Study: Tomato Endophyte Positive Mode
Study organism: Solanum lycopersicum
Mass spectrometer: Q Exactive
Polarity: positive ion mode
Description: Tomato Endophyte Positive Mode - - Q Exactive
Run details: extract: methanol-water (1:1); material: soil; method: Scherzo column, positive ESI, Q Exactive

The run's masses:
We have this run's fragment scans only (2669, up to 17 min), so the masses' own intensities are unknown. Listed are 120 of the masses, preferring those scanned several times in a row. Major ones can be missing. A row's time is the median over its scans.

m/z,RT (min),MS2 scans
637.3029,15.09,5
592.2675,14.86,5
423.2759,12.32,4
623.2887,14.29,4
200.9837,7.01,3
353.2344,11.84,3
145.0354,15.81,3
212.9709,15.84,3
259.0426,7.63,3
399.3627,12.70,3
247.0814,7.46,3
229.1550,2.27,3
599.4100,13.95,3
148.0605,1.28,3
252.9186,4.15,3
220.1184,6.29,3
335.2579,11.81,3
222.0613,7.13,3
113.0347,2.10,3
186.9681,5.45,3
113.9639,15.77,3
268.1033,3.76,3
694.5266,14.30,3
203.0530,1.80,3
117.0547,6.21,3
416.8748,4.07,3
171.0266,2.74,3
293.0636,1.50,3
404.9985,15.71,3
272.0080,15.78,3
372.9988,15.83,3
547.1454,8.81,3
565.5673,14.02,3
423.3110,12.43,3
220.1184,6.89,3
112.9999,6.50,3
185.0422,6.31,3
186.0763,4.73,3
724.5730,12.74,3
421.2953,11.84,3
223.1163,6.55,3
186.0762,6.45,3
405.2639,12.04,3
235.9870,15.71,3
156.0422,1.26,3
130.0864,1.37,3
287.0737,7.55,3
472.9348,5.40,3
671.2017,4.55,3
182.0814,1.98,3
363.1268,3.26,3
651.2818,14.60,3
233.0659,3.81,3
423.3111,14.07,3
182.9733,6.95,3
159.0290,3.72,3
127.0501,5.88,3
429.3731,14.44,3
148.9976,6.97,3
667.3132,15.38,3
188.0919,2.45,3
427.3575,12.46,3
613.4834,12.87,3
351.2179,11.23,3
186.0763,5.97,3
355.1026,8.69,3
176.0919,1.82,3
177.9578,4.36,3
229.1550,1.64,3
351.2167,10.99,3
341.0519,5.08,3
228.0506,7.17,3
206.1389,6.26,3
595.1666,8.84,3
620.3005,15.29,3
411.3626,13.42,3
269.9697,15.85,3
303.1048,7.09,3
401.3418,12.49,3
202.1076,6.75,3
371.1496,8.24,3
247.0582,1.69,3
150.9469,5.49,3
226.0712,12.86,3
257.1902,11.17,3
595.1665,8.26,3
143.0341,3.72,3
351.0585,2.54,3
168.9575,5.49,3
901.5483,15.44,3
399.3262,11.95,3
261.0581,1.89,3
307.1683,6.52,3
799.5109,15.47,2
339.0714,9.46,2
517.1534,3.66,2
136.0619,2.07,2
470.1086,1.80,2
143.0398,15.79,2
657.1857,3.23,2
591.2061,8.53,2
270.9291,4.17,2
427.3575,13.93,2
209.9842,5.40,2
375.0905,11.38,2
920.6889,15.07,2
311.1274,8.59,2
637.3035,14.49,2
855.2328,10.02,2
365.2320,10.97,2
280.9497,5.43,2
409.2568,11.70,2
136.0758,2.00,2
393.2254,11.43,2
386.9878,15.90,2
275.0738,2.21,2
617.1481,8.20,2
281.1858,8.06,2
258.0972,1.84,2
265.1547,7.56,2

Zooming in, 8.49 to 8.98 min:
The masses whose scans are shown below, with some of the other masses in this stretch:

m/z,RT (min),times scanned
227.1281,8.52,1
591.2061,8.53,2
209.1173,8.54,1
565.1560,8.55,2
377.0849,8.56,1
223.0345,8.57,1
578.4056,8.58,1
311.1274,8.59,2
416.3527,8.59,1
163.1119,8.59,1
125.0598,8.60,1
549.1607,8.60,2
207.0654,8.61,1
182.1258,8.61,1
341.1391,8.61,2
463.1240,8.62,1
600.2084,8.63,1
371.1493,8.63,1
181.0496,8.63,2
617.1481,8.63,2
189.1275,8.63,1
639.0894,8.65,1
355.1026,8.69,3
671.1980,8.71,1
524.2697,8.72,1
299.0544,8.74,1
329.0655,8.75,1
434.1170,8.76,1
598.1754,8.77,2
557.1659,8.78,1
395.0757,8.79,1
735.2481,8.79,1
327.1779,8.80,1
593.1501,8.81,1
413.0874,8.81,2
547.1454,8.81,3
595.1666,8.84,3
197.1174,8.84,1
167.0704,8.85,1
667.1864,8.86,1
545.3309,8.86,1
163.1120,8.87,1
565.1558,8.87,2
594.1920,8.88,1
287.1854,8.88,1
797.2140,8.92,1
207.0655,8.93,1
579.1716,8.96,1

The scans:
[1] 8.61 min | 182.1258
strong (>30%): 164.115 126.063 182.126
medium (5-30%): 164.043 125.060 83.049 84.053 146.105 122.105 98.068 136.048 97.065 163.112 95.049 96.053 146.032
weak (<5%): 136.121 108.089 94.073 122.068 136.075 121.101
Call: Composition C11H17O2+; not identified further. What was isolated is the M+1 isotope of that ion.

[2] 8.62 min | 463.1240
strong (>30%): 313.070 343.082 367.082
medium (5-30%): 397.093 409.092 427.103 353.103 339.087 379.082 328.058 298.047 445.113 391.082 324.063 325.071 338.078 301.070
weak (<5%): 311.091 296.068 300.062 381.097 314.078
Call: C22H22O11, seen as [M+H]+. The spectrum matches Isoscoparin, O=c1cc(-c2ccc(O)c(OC)c2)oc2cc(O)c(C3OC(CO)C(O)C(O)C3O)c(O)c12 (MSI level 2). Class: Flavonoids.
Peak formulas, by exact mass:
- 298.047 C16H10O6+•
- 301.070 C16H13O6+
- 311.091 C18H15O5+
- 313.070 C17H13O6+
- 325.071 C18H13O6+
- 328.058 C17H12O7+•
- 339.087 C19H15O6+
- 343.082 C18H15O7+
- 353.103 C20H17O6+
- 367.082 C20H15O7+
- 379.082 C21H15O7+
- 381.097 C21H17O7+
- 391.082 C22H15O7+
- 397.093 C21H17O8+
- 409.092 C22H17O8+
- 427.103 C22H19O9+
- 445.113 C22H21O10+

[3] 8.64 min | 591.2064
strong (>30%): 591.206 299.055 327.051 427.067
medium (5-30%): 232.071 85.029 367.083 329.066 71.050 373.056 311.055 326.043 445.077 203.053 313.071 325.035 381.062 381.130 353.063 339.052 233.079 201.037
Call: Ion formula probably C27H36NaO13+. This scan alone may not settle the call.
Peak formulas, by exact mass:
- 71.050 C4H7O+
- 85.029 C4H5O2+
- 201.037 C6H10NaO6+
- 203.053 C6H12NaO6+
- 232.071 C11H13NaO4+•
- 233.079 C11H14NaO4+
- 299.055 C16H11O6+
- 311.055 C17H11O6+
- 313.071 C17H13O6+
- 325.035 C17H9O7+
- 329.066 C17H13O7+
- 353.063 C17H14NaO7+
- 591.206 C27H36NaO13+ precursor

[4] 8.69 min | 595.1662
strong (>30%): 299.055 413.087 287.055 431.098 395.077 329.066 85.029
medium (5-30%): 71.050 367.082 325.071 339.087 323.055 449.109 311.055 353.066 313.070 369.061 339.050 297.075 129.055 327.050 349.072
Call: Composition C27H31O15+; not identified further.
Peak formulas, by exact mass:
- 71.050 C4H7O+
- 85.029 C4H5O2+
- 129.055 C6H9O3+
- 287.055 C15H11O6+
- 297.075 C17H13O5+
- 299.055 C16H11O6+
- 311.055 C17H11O6+
- 313.070 C17H13O6+
- 323.055 C18H11O6+
- 325.071 C18H13O6+
- 327.050 C17H11O7+
- 329.066 C17H13O7+
- 339.050 C18H11O7+
- 339.087 C19H15O6+
- 353.066 C19H13O7+
- 367.082 C20H15O7+
- 369.061 C19H13O8+
- 413.087 C21H17O9+
- 431.098 C21H19O10+
- 449.109 C21H21O11+

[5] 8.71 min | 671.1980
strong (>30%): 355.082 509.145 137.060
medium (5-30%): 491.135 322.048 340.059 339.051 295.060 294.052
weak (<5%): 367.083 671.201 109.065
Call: C33H35O15+; most likely C33H34O15 as [M+H]+. No structure assigned.
Peak formulas, by exact mass:
- 137.060 C8H9O2+
- 295.060 C17H11O5+
- 322.048 C18H10O6+•
- 339.051 C18H11O7+
- 340.059 C18H12O7+•
- 355.082 C19H15O7+
- 367.083 C20H15O7+
- 491.135 C27H23O9+
- 509.145 C27H25O10+
- 671.201 C33H35O15+ precursor

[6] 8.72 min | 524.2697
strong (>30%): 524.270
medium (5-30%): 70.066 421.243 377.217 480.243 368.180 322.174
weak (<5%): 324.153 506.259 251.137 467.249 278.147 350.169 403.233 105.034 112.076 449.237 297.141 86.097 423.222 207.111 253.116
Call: Neutral losses: H2O to 506.259, C2H5NO2 to 449.237. Fragments with one fitting formula: 112.076 C6H10NO+, 86.097 C5H12N+, 70.066 C4H8N+. Commonly read as 70.066 (proline immonium), though other structures fit.

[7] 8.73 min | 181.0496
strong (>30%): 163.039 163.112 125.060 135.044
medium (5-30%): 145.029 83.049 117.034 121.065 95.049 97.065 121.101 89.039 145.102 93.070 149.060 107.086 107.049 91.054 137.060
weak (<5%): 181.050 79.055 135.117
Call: Composition C9H9O4+; not identified further.
Ranked candidates for C9H10O5 [M+H-H2O]+:
- Syringic acid, COc1cc(C(=O)O)cc(OC)c1O 21%
- not listed 79%
Peak formulas, by exact mass:
- 79.055 C6H7+
- 83.049 C5H7O+
- 89.039 C7H5+
- 91.054 C7H7+
- 93.070 C7H9+
- 95.049 C6H7O+
- 97.065 C6H9O+
- 107.049 C7H7O+
- 117.034 C8H5O+
- 125.060 C7H9O2+
- 135.044 C8H7O2+
- 137.060 C8H9O2+
- 145.029 C9H5O2+
- 163.039 C9H7O3+
- 181.050 C9H9O4+ precursor

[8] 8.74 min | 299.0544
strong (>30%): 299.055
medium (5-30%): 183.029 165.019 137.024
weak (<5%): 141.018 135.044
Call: Ion formula probably C16H11O6+. Possibly formed in the source.
Peak formulas, by exact mass:
- 135.044 C8H7O2+
- 137.024 C7H5O3+
- 141.018 C6H5O4+
- 165.019 C8H5O4+
- 183.029 C8H7O5+
- 299.055 C16H11O6+ precursor

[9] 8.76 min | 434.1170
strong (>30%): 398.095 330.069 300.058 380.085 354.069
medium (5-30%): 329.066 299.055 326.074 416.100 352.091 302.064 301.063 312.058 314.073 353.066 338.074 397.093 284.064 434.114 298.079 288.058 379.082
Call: Neutral losses: 2 H2O to 398.095, 3 H2O to 380.085.

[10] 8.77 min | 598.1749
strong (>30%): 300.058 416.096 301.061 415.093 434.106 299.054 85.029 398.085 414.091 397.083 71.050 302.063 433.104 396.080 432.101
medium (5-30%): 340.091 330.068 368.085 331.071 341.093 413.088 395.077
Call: Fragments with one fitting formula: 85.029 C4H5O2+, 71.050 C4H7O+.

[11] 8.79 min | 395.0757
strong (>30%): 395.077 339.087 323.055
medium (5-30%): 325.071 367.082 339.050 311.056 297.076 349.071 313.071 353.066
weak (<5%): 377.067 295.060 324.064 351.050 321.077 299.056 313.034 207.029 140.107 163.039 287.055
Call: Ion formula probably C21H15O8+. Possibly formed in the source.
Peak formulas, by exact mass:
- 163.039 C9H7O3+
- 207.029 C10H7O5+
- 287.055 C15H11O6+
- 295.060 C17H11O5+
- 297.076 C17H13O5+
- 299.056 C16H11O6+
- 311.056 C17H11O6+
- 313.034 C16H9O7+
- 313.071 C17H13O6+
- 321.077 C19H13O5+
- 323.055 C18H11O6+
- 324.064 C18H12O6+•
- 325.071 C18H13O6+
- 339.050 C18H11O7+
- 339.087 C19H15O6+
- 349.071 C20H13O6+
- 351.050 C19H11O7+
- 353.066 C19H13O7+
- 367.082 C20H15O7+
- 377.067 C21H13O7+
- 395.077 C21H15O8+ precursor

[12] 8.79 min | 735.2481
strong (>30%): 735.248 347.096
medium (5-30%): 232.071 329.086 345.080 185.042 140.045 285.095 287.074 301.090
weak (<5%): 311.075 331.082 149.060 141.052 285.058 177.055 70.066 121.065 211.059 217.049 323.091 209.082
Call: Fragments with one fitting formula: 121.065 C8H9O+, 70.066 C4H8N+. Tentative formulas, best first: C33H44NaO17+ 0.36.

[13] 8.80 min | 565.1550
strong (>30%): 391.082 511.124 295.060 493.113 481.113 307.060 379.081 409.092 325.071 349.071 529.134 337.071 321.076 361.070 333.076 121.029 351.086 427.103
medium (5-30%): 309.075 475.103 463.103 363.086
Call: Composition C26H29O14+; not identified further.
Peak formulas, by exact mass:
- 121.029 C7H5O2+
- 295.060 C17H11O5+
- 307.060 C18H11O5+
- 309.075 C18H13O5+
- 321.076 C19H13O5+
- 325.071 C18H13O6+
- 337.071 C19H13O6+
- 351.086 C20H15O6+
- 427.103 C22H19O9+
- 463.103 C25H19O9+
- 475.103 C26H19O9+
- 481.113 C25H21O10+
- 493.113 C26H21O10+
- 511.124 C26H23O11+
- 529.134 C26H25O12+

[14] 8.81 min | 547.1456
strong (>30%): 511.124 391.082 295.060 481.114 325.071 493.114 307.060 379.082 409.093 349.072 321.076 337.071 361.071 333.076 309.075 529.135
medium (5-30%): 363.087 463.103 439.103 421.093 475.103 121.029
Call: Composition C26H27O13+; not identified further. Class: Flavonoids.
Peak formulas, by exact mass:
- 121.029 C7H5O2+
- 295.060 C17H11O5+
- 307.060 C18H11O5+
- 309.075 C18H13O5+
- 321.076 C19H13O5+
- 325.071 C18H13O6+
- 333.076 C20H13O5+
- 337.071 C19H13O6+
- 349.072 C20H13O6+
- 363.087 C21H15O6+
- 379.082 C21H15O7+
- 409.093 C22H17O8+
- 421.093 C23H17O8+
- 439.103 C23H19O9+
- 463.103 C25H19O9+
- 475.103 C26H19O9+
- 481.114 C25H21O10+
- 493.114 C26H21O10+
- 511.124 C26H23O11+
- 529.135 C26H25O12+

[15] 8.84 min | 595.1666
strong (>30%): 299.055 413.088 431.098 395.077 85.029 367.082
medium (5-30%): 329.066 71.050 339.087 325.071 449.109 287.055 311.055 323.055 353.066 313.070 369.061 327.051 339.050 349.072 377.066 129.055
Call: Composition C27H31O15+; not identified further.
Peak formulas, by exact mass:
- 71.050 C4H7O+
- 85.029 C4H5O2+
- 129.055 C6H9O3+
- 287.055 C15H11O6+
- 299.055 C16H11O6+
- 311.055 C17H11O6+
- 313.070 C17H13O6+
- 323.055 C18H11O6+
- 325.071 C18H13O6+
- 327.051 C17H11O7+
- 329.066 C17H13O7+
- 339.050 C18H11O7+
- 339.087 C19H15O6+
- 353.066 C19H13O7+
- 367.082 C20H15O7+
- 369.061 C19H13O8+
- 413.088 C21H17O9+
- 431.098 C21H19O10+
- 449.109 C21H21O11+

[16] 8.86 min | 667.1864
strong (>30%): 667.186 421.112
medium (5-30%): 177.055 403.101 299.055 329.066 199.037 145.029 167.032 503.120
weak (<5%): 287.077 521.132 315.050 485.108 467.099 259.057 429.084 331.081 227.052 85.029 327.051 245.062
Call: Tentatively COc1cc(C=CC(=O)OC2C(O)C(CO)OC2(COC(C)=O)OC2OC(COC(C)=O)C(O)C(O)C2OC(C)=O)ccc1O or a related isomer (C28H36O17, [M+Na]+). Class: Carboxylic acids and derivatives.
Peak formulas, by exact mass:
- 85.029 C4H5O2+
- 145.029 C9H5O2+
- 167.032 C6H8NaO4+
- 177.055 C10H9O3+
- 199.037 C10H8NaO3+
- 227.052 C8H12NaO6+
- 259.057 C12H12NaO5+
- 287.077 C12H15O8+
- 299.055 C16H11O6+
- 315.050 C16H11O7+
- 327.051 C17H11O7+
- 329.066 C17H13O7+
- 331.081 C17H15O7+
- 403.101 C18H20NaO9+
- 421.112 C18H22NaO10+
- 521.132 C24H25O13+
- 667.186 C28H36NaO17+ precursor

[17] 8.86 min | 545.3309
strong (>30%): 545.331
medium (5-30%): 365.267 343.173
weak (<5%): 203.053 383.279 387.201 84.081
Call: Neutral losses: C6H10O5 to 383.279, C6H12O6 to 365.267. Tentative formulas, best first: C26H50NaO10+ 0.13.

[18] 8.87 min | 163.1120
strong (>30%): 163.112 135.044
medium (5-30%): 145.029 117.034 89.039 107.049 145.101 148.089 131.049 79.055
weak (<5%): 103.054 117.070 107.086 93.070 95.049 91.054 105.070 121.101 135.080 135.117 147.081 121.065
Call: Composition C11H15O+; not identified further.

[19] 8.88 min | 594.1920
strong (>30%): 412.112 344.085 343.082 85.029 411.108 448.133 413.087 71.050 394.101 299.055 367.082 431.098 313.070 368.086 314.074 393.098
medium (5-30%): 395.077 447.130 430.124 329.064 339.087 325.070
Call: Neutral losses: C6H10O4 to 448.133. Fragments with one fitting formula: 85.029 C4H5O2+, 71.050 C4H7O+.

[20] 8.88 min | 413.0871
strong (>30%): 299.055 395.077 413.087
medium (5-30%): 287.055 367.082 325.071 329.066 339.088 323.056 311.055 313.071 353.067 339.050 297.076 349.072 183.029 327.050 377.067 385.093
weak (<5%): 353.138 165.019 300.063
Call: Composition C21H17O9+; not identified further.
Peak formulas, by exact mass:
- 165.019 C8H5O4+
- 183.029 C8H7O5+
- 287.055 C15H11O6+
- 297.076 C17H13O5+
- 299.055 C16H11O6+
- 311.055 C17H11O6+
- 313.071 C17H13O6+
- 323.056 C18H11O6+
- 325.071 C18H13O6+
- 327.050 C17H11O7+
- 329.066 C17H13O7+
- 339.050 C18H11O7+
- 339.088 C19H15O6+
- 349.072 C20H13O6+
- 353.067 C19H13O7+
- 367.082 C20H15O7+
- 377.067 C21H13O7+
- 385.093 C20H17O8+
- 395.077 C21H15O8+
- 413.087 C21H17O9+ precursor

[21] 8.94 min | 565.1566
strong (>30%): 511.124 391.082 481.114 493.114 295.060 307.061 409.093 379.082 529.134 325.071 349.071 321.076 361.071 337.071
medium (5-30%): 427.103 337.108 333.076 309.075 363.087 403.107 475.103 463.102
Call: Schaftoside, O=c1cc(-c2ccc(O)cc2)oc2c(C3OCC(O)C(O)C3O)c(O)c(C3OC(CO)C(O)C(O)C3O)c(O)c12 or a close isomer (C26H28O14, [M+H]+).
Ranked candidates for C26H28O14 [M+H]+:
- Schaftoside, O=c1cc(-c2ccc(O)cc2)oc2c(C3OCC(O)C(O)C3O)c(O)c(C3OC(CO)C(O)C(O)C3O)c(O)c12 12%
- Isoschaftoside, O=c1cc(-c2ccc(O)cc2)oc2c(C3OC(CO)C(O)C(O)C3O)c(O)c(C3OCC(O)C(O)C3O)c(O)c12 8%
- O=c1c(C2OCC(O)C(O)C2O)c(-c2ccc(O)cc2)oc2cc(O)c(C3OC(CO)C(O)C(O)C3O)c(O)c12 4%
- not listed 76%
Peak formulas, by exact mass:
- 295.060 C17H11O5+
- 307.061 C18H11O5+
- 309.075 C18H13O5+
- 321.076 C19H13O5+
- 325.071 C18H13O6+
- 337.071 C19H13O6+
- 337.108 C20H17O5+
- 427.103 C22H19O9+
- 463.102 C25H19O9+
- 475.103 C26H19O9+
- 481.114 C25H21O10+
- 493.114 C26H21O10+
- 511.124 C26H23O11+
- 529.134 C26H25O12+

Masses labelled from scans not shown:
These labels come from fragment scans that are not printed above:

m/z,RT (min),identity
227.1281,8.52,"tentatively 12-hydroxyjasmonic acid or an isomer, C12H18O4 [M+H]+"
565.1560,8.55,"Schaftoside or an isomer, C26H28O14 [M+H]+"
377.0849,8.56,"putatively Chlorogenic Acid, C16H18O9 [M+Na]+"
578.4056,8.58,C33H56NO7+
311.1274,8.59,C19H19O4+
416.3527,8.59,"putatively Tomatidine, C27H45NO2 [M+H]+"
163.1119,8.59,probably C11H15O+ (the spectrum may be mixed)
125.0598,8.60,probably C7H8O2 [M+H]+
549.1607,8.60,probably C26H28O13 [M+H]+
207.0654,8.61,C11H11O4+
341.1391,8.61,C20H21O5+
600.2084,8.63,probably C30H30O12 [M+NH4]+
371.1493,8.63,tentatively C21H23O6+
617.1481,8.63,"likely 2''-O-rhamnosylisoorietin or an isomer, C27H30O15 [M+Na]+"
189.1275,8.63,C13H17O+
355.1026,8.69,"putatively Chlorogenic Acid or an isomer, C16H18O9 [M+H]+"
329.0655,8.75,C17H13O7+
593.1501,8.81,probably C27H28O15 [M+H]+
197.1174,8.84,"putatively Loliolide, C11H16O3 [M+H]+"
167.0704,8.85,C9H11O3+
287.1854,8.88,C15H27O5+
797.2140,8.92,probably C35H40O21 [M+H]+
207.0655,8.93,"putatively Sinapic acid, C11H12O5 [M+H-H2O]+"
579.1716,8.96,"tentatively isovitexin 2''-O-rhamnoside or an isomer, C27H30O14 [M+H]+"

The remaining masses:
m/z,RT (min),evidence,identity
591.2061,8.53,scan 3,tentatively C27H36NaO13+
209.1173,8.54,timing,probably [M+H-H2O]+ of the molecule that gives 227.1281 (tentatively 12-hydroxyjasmonic acid or an isomer)
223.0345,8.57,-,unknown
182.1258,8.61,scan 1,perhaps an isotope peak of C11H17O2+
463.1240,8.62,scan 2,"putatively Isoscoparin, C22H22O11 [M+H]+"
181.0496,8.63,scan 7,C9H9O4+
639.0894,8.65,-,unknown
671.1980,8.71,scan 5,probably C33H34O15 [M+H]+
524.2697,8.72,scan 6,unknown
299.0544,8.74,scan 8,tentatively C16H11O6+
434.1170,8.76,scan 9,unknown
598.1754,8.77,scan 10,unknown
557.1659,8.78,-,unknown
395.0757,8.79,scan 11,tentatively C21H15O8+
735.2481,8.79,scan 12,unknown
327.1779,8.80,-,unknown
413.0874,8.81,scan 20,C21H17O9+
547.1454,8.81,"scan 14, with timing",probably [M+H-H2O]+ of the molecule that gives 565.1558 (Schaftoside or an isomer)
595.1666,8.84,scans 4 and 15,C27H31O15+
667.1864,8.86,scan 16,"tentatively COc1cc(C=CC(=O)OC2C(O)C(CO)OC2(COC(C)=O)OC2OC(COC(C)=O)C(O)C(O)C2OC(C)=O)ccc1O or an isomer, C28H36O17 [M+Na]+"
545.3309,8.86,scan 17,unknown
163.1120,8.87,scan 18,probably C11H15O+
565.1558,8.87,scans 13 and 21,"Schaftoside or an isomer, C26H28O14 [M+H]+"
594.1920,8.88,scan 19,unknown

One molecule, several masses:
- At 8.52 min, 2 masses probably come from one molecule, tentatively 12-hydroxyjasmonic acid or an isomer (C12H18O4): 227.1281 [M+H]+ and 209.1173 [M+H-H2O]+.
- At 8.87 min, 2 masses probably come from one molecule, Schaftoside or an isomer (C26H28O14): 565.1558 [M+H]+ and 547.1454 [M+H-H2O]+.